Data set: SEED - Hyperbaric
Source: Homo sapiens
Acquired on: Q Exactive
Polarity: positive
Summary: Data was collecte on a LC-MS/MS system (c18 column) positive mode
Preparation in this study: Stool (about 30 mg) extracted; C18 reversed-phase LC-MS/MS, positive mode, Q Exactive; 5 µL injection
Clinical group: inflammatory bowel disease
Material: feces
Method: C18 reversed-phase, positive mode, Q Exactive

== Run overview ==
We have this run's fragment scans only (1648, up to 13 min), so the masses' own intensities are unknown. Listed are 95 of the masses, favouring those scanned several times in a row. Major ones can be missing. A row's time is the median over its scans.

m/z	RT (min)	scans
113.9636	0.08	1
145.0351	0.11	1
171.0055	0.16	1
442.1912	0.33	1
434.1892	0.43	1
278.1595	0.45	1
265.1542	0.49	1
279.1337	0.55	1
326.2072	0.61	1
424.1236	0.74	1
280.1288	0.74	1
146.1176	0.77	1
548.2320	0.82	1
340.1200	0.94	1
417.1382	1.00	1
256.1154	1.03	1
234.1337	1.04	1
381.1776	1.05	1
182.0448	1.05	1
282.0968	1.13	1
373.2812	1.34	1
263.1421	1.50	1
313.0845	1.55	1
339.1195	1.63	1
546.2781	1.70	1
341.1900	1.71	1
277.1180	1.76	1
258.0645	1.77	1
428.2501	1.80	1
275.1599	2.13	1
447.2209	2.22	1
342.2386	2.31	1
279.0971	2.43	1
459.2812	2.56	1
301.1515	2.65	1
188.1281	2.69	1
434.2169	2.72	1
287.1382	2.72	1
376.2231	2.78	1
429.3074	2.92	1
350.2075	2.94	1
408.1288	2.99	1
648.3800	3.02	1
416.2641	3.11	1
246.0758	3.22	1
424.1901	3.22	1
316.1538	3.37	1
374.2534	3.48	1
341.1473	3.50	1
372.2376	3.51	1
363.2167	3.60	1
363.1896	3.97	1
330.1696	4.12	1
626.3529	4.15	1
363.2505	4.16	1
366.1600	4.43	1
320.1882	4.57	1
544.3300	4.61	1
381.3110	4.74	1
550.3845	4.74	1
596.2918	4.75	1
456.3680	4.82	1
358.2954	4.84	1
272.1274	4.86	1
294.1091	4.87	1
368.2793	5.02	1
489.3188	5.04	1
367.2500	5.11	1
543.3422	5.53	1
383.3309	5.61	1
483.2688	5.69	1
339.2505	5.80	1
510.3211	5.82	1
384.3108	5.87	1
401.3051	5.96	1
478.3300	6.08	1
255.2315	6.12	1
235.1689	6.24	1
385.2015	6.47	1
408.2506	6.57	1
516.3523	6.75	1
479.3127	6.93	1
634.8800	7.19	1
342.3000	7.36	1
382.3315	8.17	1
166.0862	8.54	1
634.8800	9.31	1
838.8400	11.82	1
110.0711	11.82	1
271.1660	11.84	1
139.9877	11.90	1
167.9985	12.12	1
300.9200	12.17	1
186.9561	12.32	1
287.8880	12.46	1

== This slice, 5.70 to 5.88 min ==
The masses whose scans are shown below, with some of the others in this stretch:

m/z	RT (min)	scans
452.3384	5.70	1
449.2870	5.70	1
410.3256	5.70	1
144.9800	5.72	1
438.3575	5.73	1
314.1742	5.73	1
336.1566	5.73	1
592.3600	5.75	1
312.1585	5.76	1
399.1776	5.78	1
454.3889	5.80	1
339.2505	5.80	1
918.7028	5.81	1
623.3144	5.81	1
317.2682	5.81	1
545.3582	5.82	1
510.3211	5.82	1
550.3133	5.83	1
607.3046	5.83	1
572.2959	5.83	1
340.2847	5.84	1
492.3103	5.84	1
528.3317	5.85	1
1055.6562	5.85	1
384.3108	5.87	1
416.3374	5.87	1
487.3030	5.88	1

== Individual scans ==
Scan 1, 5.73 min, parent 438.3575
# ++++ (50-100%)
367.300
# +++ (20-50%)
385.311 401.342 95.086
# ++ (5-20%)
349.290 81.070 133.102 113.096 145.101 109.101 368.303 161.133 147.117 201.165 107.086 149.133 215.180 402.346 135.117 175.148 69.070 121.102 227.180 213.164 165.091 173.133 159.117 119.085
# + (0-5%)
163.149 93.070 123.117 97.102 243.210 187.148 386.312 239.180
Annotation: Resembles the [M+NH4]+ spectrum of trihydroxycholestanoic acid (CC(CCCC(C)C1CCC2C3C(O)CC4CC(O)CCC4(C)C3CC(O)C12C)C(=O)O, m/z 468.3684); the precursor differs by -CH2O. That gives C26H44O4 ([M+NH4]+). The formula is firmer than the structure.
Fragment ions: 81.070 = C6H9+; 93.070 = C7H9+; 95.086 = C7H11+; 97.102 = C7H13+; 107.086 = C8H11+; 109.101 = C8H13+; 119.085 = C9H11+; 121.102 = C9H13+; 123.117 = C9H15+; 133.102 = C10H13+; 135.117 = C10H15+; 145.101 = C11H13+; 147.117 = C11H15+; 159.117 = C12H15+; 161.133 = C12H17+; 173.133 = C13H17+; 187.148 = C14H19+; 201.165 = C15H21+; 213.164 = C16H21+; 215.180 = C16H23+; 227.180 = C17H23+; 349.290 = C26H37+; 367.300 = C26H39O+; 385.311 = C26H41O2+ (2 H2O + NH3 lost)

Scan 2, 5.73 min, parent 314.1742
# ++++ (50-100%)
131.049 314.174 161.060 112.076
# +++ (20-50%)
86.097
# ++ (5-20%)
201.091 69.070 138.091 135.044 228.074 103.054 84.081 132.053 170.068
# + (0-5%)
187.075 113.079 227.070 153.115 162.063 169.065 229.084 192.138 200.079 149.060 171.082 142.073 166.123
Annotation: The ion is C19H24NO3+. Likely class: Benzodioxoles.
Fragment ions: 69.070 = C5H9+; 84.081 = C5H10N+; 86.097 = C5H12N+; 103.054 = C8H7+; 112.076 = C6H10NO+; 131.049 = C9H7O+; 135.044 = C8H7O2+; 138.091 = C8H12NO+; 161.060 = C10H9O2+; 187.075 = C12H11O2+; 201.091 = C13H13O2+; 227.070 = C14H11O3+ (C5H13N lost); 314.174 = C19H24NO3+ (precursor)

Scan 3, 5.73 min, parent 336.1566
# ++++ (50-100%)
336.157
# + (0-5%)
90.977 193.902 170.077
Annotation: The ion is C19H23NNaO3+. Another ion of the same compound would help confirm this.

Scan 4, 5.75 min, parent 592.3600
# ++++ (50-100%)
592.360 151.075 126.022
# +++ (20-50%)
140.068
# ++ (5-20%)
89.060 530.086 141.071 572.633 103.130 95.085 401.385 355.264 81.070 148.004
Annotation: C34H51NNaO6+; most likely C34H51NO6 as [M+Na]+. No structure assigned. Likely class: Steroids and steroid derivatives. Another ion of the same compound would help confirm this.
Fragment ions: 81.070 = C6H9+; 95.085 = C7H11+; 140.068 = C5H11NNaO2+; 151.075 = C9H11O2+; 355.264 = C24H35O2+; 592.360 = C34H51NNaO6+ (precursor)

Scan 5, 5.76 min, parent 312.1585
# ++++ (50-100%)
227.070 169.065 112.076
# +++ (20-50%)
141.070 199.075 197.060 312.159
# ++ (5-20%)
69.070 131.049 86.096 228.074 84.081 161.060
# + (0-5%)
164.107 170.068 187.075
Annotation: The ion is C19H22NO3+. Likely class: Benzodioxoles.
Fragment ions: 69.070 = C5H9+; 84.081 = C5H10N+; 86.096 = C5H12N+; 112.076 = C6H10NO+; 131.049 = C9H7O+; 141.070 = C11H9+; 161.060 = C10H9O2+; 164.107 = C10H14NO+; 169.065 = C12H9O+; 197.060 = C13H9O2+; 199.075 = C13H11O2+; 227.070 = C14H11O3+ (C5H11N lost); 312.159 = C19H22NO3+ (precursor)

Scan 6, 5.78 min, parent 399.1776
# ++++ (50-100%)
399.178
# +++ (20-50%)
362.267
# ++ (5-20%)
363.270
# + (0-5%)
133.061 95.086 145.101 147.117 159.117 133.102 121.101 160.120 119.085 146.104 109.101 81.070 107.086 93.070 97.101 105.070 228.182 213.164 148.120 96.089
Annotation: Tentative composition C21H28NaO6+. This scan alone may not settle the call.

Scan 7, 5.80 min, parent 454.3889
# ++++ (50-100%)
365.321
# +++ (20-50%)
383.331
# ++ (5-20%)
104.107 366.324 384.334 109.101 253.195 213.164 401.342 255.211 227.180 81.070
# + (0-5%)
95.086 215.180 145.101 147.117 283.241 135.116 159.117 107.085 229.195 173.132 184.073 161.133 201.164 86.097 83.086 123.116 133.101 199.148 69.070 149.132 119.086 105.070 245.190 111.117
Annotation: C27H52NO4+; most likely C27H48O4 as [M+NH4]+. No structure assigned. Likely class: Steroids and steroid derivatives.
Fragment ions: 81.070 = C6H9+; 95.086 = C7H11+; 109.101 = C8H13+; 145.101 = C11H13+; 213.164 = C16H21+; 215.180 = C16H23+; 227.180 = C17H23+; 365.321 = C27H41+; 383.331 = C27H43O+; 401.342 = C27H45O2+ (2 H2O + NH3 lost)
Chance of each structure for C27H48O4 [M+NH4]+: 0.11 Cholestane-3,7,12,25-tetrol, CC(CCCC(C)(C)O)C1CCC2C3C(O)CC4CC(O)CCC4(C)C3CC(O)C12C; 0.08 5beta-cholestane-3alpha,7alpha,12alpha,26-tetrol, CC(CO)CCCC(C)C1CCC2C3C(O)CC4CC(O)CCC4(C)C3CC(O)C12C; 0.05 5beta-cholestane-3alpha,7alpha,12alpha,24-tetrol, CC(C)C(O)CCC(C)C1CCC2C3C(O)CC4CC(O)CCC4(C)C3CC(O)C12C; 0.03 5beta-Cholestane-3alpha,7alpha,12alpha,23-tetrol, CC(C)CC(O)CC(C)C1CCC2C3C(O)CC4CC(O)CCC4(C)C3CC(O)C12C; 0.73 something else

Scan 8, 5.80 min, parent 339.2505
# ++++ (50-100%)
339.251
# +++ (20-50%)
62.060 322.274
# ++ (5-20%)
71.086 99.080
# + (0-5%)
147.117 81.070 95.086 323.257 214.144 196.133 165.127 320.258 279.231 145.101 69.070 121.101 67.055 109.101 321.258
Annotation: The ion is C18H36NaO4+.

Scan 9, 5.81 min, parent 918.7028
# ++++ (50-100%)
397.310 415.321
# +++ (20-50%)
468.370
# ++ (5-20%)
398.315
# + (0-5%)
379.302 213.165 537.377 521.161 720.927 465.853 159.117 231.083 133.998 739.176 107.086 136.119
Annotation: Tentatively trihydroxycholestanoic acid, CC(CCCC(C)C1CCC2C3C(O)CC4CC(O)CCC4(C)C3CC(O)C12C)C(=O)O (C27H46O5, [2M+NH4]+). Another ion of the same compound would help confirm this.
Fragment ions: 397.310 = C27H41O2+; 415.321 = C27H43O3+; 468.370 = C27H50NO5+

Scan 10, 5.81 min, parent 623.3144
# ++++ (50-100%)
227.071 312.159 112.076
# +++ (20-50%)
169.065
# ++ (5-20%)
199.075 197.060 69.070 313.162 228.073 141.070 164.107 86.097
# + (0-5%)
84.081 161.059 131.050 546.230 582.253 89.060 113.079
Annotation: The ion is C38H43N2O6+. Likely class: Benzodioxoles.
Fragment ions: 69.070 = C5H9+; 84.081 = C5H10N+; 86.097 = C5H12N+; 112.076 = C6H10NO+; 141.070 = C11H9+; 161.059 = C10H9O2+; 164.107 = C10H14NO+; 169.065 = C12H9O+; 197.060 = C13H9O2+; 199.075 = C13H11O2+; 227.071 = C14H11O3+; 312.159 = C19H22NO3+

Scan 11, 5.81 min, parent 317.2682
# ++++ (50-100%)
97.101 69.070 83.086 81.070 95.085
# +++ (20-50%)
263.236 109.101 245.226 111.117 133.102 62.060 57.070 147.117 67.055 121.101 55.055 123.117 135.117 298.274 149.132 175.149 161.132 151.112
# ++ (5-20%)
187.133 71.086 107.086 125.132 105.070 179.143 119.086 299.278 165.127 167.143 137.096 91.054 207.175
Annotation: [M+H]+ of C18H36O4; probably 9,10-Dihydroxystearic acid, CCCCCCCCC(O)C(O)CCCCCCCC(=O)O or a near isomer. Likely class: Fatty Acyls.
Fragment ions: 55.055 = C4H7+; 57.070 = C4H9+; 67.055 = C5H7+; 69.070 = C5H9+; 71.086 = C5H11+; 81.070 = C6H9+; 83.086 = C6H11+; 91.054 = C7H7+; 95.085 = C7H11+; 97.101 = C7H13+; 105.070 = C8H9+; 107.086 = C8H11+; 109.101 = C8H13+; 111.117 = C8H15+; 119.086 = C9H11+; 121.101 = C9H13+; 123.117 = C9H15+; 125.132 = C9H17+; 133.102 = C10H13+; 135.117 = C10H15+; 137.096 = C9H13O+; 147.117 = C11H15+; 149.132 = C11H17+; 151.112 = C10H15O+; 161.132 = C12H17+; 165.127 = C11H17O+; 167.143 = C11H19O+; 187.133 = C10H19O3+; 245.226 = C18H29+; 263.236 = C18H31O+ (3 H2O lost)

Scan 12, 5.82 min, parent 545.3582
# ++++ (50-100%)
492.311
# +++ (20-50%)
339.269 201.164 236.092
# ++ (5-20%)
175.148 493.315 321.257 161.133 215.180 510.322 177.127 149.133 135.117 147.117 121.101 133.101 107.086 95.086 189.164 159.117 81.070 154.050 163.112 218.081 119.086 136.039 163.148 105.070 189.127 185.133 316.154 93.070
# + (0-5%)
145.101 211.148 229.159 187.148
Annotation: Tentatively CC(CCC(=O)Nc1ccc(O)c(C(=O)O)c1)C1CCC2C3C(O)CC4CC(O)CCC4(C)C3CCC12C or a related isomer (C31H45NO6, [M+NH4]+). Likely class: Steroids and steroid derivatives.
Fragment ions: 81.070 = C6H9+; 93.070 = C7H9+; 95.086 = C7H11+; 105.070 = C8H9+; 107.086 = C8H11+; 119.086 = C9H11+; 121.101 = C9H13+; 133.101 = C10H13+; 135.117 = C10H15+; 136.039 = C7H6NO2+; 145.101 = C11H13+; 147.117 = C11H15+; 149.133 = C11H17+; 154.050 = C7H8NO3+; 159.117 = C12H15+; 161.133 = C12H17+; 163.112 = C11H15O+; 163.148 = C12H19+; 175.148 = C13H19+; 177.127 = C12H17O+; 185.133 = C14H17+; 187.148 = C14H19+; 189.127 = C13H17O+; 189.164 = C14H21+; 201.164 = C15H21+; 211.148 = C16H19+; 215.180 = C16H23+; 218.081 = C12H12NO3+; 229.159 = C16H21O+; 236.092 = C12H14NO4+; 316.154 = C18H22NO4+; 321.257 = C24H33+; 339.269 = C24H35O+; 492.311 = C31H42NO4+ (2 H2O + NH3 lost); 510.322 = C31H44NO5+ (H2O + NH3 lost)
Chance of each structure for C31H45NO6 [M+NH4]+: 0.27 CC(CCC(=O)Nc1ccc(O)c(C(=O)O)c1)C1CCC2C3C(O)CC4CC(O)CCC4(C)C3CCC12C; 0.73 something else

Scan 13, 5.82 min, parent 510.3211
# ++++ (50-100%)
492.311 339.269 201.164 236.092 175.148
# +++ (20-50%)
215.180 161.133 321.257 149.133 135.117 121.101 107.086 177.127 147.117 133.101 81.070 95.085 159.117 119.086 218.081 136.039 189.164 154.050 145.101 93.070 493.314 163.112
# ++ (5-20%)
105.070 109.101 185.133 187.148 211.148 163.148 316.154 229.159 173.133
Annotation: Comes out with scan 12, and the two masses fit one molecule, C31H45NO6, as [M+NH4]+ there and [M+H-H2O]+ here. So this ion is probably C31H44NO5+.
Fragment ions: 81.070 = C6H9+; 93.070 = C7H9+; 95.085 = C7H11+; 105.070 = C8H9+; 107.086 = C8H11+; 109.101 = C8H13+; 119.086 = C9H11+; 121.101 = C9H13+; 133.101 = C10H13+; 135.117 = C10H15+; 136.039 = C7H6NO2+; 145.101 = C11H13+; 147.117 = C11H15+; 149.133 = C11H17+; 154.050 = C7H8NO3+; 159.117 = C12H15+; 161.133 = C12H17+; 163.112 = C11H15O+; 163.148 = C12H19+; 173.133 = C13H17+; 175.148 = C13H19+; 177.127 = C12H17O+; 185.133 = C14H17+; 187.148 = C14H19+; 189.164 = C14H21+; 201.164 = C15H21+; 211.148 = C16H19+; 215.180 = C16H23+; 218.081 = C12H12NO3+; 229.159 = C16H21O+; 236.092 = C12H14NO4+; 316.154 = C18H22NO4+; 321.257 = C24H33+; 339.269 = C24H35O+; 492.311 = C31H42NO4+ (H2O lost)

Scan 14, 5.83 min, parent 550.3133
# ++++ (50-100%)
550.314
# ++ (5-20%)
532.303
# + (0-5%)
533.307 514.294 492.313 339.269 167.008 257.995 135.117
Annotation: Elutes with scan 12, and the two masses fit one molecule, C31H45NO6, as [M+NH4]+ there and [M+Na]+ here. The ion is then C31H45NNaO6+.
Fragment ions: 532.303 = C31H43NNaO5+ (H2O lost); 550.314 = C31H45NNaO6+ (precursor)
Chance of each structure for C31H45NO6 [M+Na]+: 0.14 CC(CCC(=O)Nc1ccc(O)c(C(=O)O)c1)C1CCC2C3CCC4CC(O)CCC4(C)C3CC(O)C12C (in silico); 0.09 CC(CCC(=O)Nc1ccc(O)c(C(=O)O)c1)C1CCC2C3C(O)CC4CC(O)CCC4(C)C3CCC12C; 0.77 something else

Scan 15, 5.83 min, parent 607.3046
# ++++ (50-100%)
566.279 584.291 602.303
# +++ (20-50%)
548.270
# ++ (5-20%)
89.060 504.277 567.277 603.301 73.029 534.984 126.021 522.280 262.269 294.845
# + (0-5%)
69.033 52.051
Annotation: Low-mass fragments fit 89.060 C4H9O2+, 73.029 C3H5O2+.

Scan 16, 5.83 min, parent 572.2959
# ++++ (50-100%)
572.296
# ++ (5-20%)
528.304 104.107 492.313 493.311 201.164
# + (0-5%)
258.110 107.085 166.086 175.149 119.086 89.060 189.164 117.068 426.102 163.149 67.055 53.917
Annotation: Comes out with scan 12, and the two masses fit one molecule, C31H45NO6, as [M+NH4]+ there and [M+2Na-H]+ here. Without that clue: Low-mass fragments fit 119.086 C9H11+, 107.085 C8H11+, 104.107 C5H14NO+, 89.060 C4H9O2+, 67.055 C5H7+. Formula candidates: C26H48NNaO9P+, score 0.31.

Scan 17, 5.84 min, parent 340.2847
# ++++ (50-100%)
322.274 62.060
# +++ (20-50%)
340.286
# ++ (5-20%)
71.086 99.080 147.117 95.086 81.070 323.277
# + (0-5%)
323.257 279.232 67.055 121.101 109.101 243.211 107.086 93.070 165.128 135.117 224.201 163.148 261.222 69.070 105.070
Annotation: C20H38NO3+; most likely C20H37NO3 as [M+H]+. No structure assigned.
Fragment ions: 62.060 = C2H8NO+; 71.086 = C5H11+; 81.070 = C6H9+; 95.086 = C7H11+; 99.080 = C6H11O+; 147.117 = C11H15+; 279.232 = C18H31O2+ (C2H7NO lost); 322.274 = C20H36NO2+ (H2O lost); 323.257 = C20H35O3+ (NH3 lost); 340.286 = C20H38NO3+ (precursor)

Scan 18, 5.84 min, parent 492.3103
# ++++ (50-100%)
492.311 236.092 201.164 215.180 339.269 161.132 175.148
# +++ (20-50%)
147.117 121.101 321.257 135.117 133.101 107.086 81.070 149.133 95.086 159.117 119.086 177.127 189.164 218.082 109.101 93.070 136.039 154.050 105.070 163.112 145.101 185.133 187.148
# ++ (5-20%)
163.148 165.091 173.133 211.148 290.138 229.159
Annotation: Elutes with scan 12, and the two masses fit one molecule, C31H45NO6, as [M+NH4]+ there and [M+H-2H2O]+ here. That would make the ion C31H42NO4+.
Fragment ions: 81.070 = C6H9+; 93.070 = C7H9+; 95.086 = C7H11+; 105.070 = C8H9+; 107.086 = C8H11+; 109.101 = C8H13+; 119.086 = C9H11+; 121.101 = C9H13+; 133.101 = C10H13+; 135.117 = C10H15+; 136.039 = C7H6NO2+; 145.101 = C11H13+; 147.117 = C11H15+; 149.133 = C11H17+; 154.050 = C7H8NO3+; 159.117 = C12H15+; 161.132 = C12H17+; 163.112 = C11H15O+; 163.148 = C12H19+; 165.091 = C10H13O2+; 173.133 = C13H17+; 175.148 = C13H19+; 177.127 = C12H17O+; 185.133 = C14H17+; 187.148 = C14H19+; 189.164 = C14H21+; 201.164 = C15H21+; 211.148 = C16H19+; 215.180 = C16H23+; 218.082 = C12H12NO3+; 229.159 = C16H21O+; 236.092 = C12H14NO4+; 290.138 = C16H20NO4+; 321.257 = C24H33+; 339.269 = C24H35O+; 492.311 = C31H42NO4+ (precursor)
Chance of each structure for C31H45NO6 [M+H-2H2O]+: 0.12 CC(CCC(=O)Nc1ccc(O)c(C(=O)O)c1)C1CCC2C3CCC4CC(O)CCC4(C)C3CC(O)C12C (in silico); 0.05 CC(CCC(=O)Nc1ccc(O)c(C(=O)O)c1)C1CCC2C3C(O)CC4CC(O)CCC4(C)C3CCC12C; 0.83 something else

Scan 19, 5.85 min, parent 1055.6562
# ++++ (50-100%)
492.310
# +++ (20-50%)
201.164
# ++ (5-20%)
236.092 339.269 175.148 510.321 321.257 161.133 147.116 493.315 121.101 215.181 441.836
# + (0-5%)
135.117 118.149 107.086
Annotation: Elutes with scan 12, and the two masses fit one molecule, C31H45NO6, as [M+NH4]+ there and [2M+H]+ here. That would make the ion C62H91N2O12+.
Fragment ions: 121.101 = C9H13+; 135.117 = C10H15+; 147.116 = C11H15+; 161.133 = C12H17+; 175.148 = C13H19+; 201.164 = C15H21+; 236.092 = C12H14NO4+; 321.257 = C24H33+; 339.269 = C24H35O+; 492.310 = C31H42NO4+; 510.321 = C31H44NO5+
Chance of each structure for C31H45NO6 [2M+H]+: 0.12 CC(CCC(=O)Nc1ccc(O)c(C(=O)O)c1)C1CCC2C3CCC4CC(O)CCC4(C)C3CC(O)C12C (in silico); 0.06 CC(CCC(=O)Nc1ccc(O)c(C(=O)O)c1)C1CCC2C3C(O)CC4CC(O)CCC4(C)C3CCC12C; 0.04 CC(CCC(=O)c1ccc(O)c(C(=O)O)c1N)C1CCC2C3C(O)CC4CC(O)CCC4(C)C3CCC12C; 0.78 something else

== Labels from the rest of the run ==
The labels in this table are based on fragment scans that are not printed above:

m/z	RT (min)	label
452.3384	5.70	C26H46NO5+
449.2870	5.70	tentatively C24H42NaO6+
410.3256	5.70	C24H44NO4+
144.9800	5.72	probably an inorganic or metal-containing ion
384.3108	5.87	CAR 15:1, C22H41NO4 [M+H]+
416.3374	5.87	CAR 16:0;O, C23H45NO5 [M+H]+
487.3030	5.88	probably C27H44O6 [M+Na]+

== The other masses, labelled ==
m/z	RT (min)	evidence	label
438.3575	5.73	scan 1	probably C26H44O4 [M+NH4]+
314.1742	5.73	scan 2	C19H24NO3+
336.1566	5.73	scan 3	probably C19H23NNaO3+
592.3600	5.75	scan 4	probably C34H51NO6 [M+Na]+
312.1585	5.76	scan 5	C19H22NO3+
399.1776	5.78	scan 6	tentatively C21H28NaO6+
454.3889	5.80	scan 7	probably C27H48O4 [M+NH4]+
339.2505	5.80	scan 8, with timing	probably [M+Na]+ of the molecule that gives 317.2682 (likely 9,10-Dihydroxystearic acid or an isomer)
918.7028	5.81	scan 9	tentatively trihydroxycholestanoic acid, C27H46O5 [2M+NH4]+
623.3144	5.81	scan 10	C38H43N2O6+
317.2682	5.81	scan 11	likely 9,10-Dihydroxystearic acid or an isomer, C18H36O4 [M+H]+
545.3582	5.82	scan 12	tentatively CC(CCC(=O)Nc1ccc(O)c(C(=O)O)c1)C1CCC2C3C(O)CC4CC(O)CCC4(C)C3CCC12C or an isomer, C31H45NO6 [M+NH4]+
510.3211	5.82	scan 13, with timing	probably [M+H-H2O]+ of the molecule that gives 545.3582 (C31H45NO6)
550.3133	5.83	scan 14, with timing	probably [M+Na]+ of the molecule that gives 545.3582 (C31H45NO6)
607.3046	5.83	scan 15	no label
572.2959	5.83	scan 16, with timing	probably [M+2Na-H]+ of the molecule that gives 545.3582 (C31H45NO6)
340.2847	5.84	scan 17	probably C20H37NO3 [M+H]+
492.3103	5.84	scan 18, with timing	probably [M+H-2H2O]+ of the molecule that gives 545.3582 (C31H45NO6)
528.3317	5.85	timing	probably [M+H]+ of the molecule that gives 545.3582 (C31H45NO6)
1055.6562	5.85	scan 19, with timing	probably [2M+H]+ of the molecule that gives 545.3582 (C31H45NO6)

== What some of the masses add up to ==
- At 5.81 min, 2 masses probably come from one molecule, likely 9,10-Dihydroxystearic acid or an isomer (C18H36O4): 317.2682 [M+H]+ and 339.2505 [M+Na]+.
- At 5.82 min, 7 masses probably come from one molecule, tentatively CC(CCC(=O)Nc1ccc(O)c(C(=O)O)c1)C1CCC2C3C(O)CC4CC(O)CCC4(C)C3CCC12C or an isomer (C31H45NO6): 545.3582 [M+NH4]+, 528.3317 [M+H]+, 550.3133 [M+Na]+, 510.3211 [M+H-H2O]+, 492.3103 [M+H-2H2O]+, 572.2959 [M+2Na-H]+ and 1055.6562 [2M+H]+.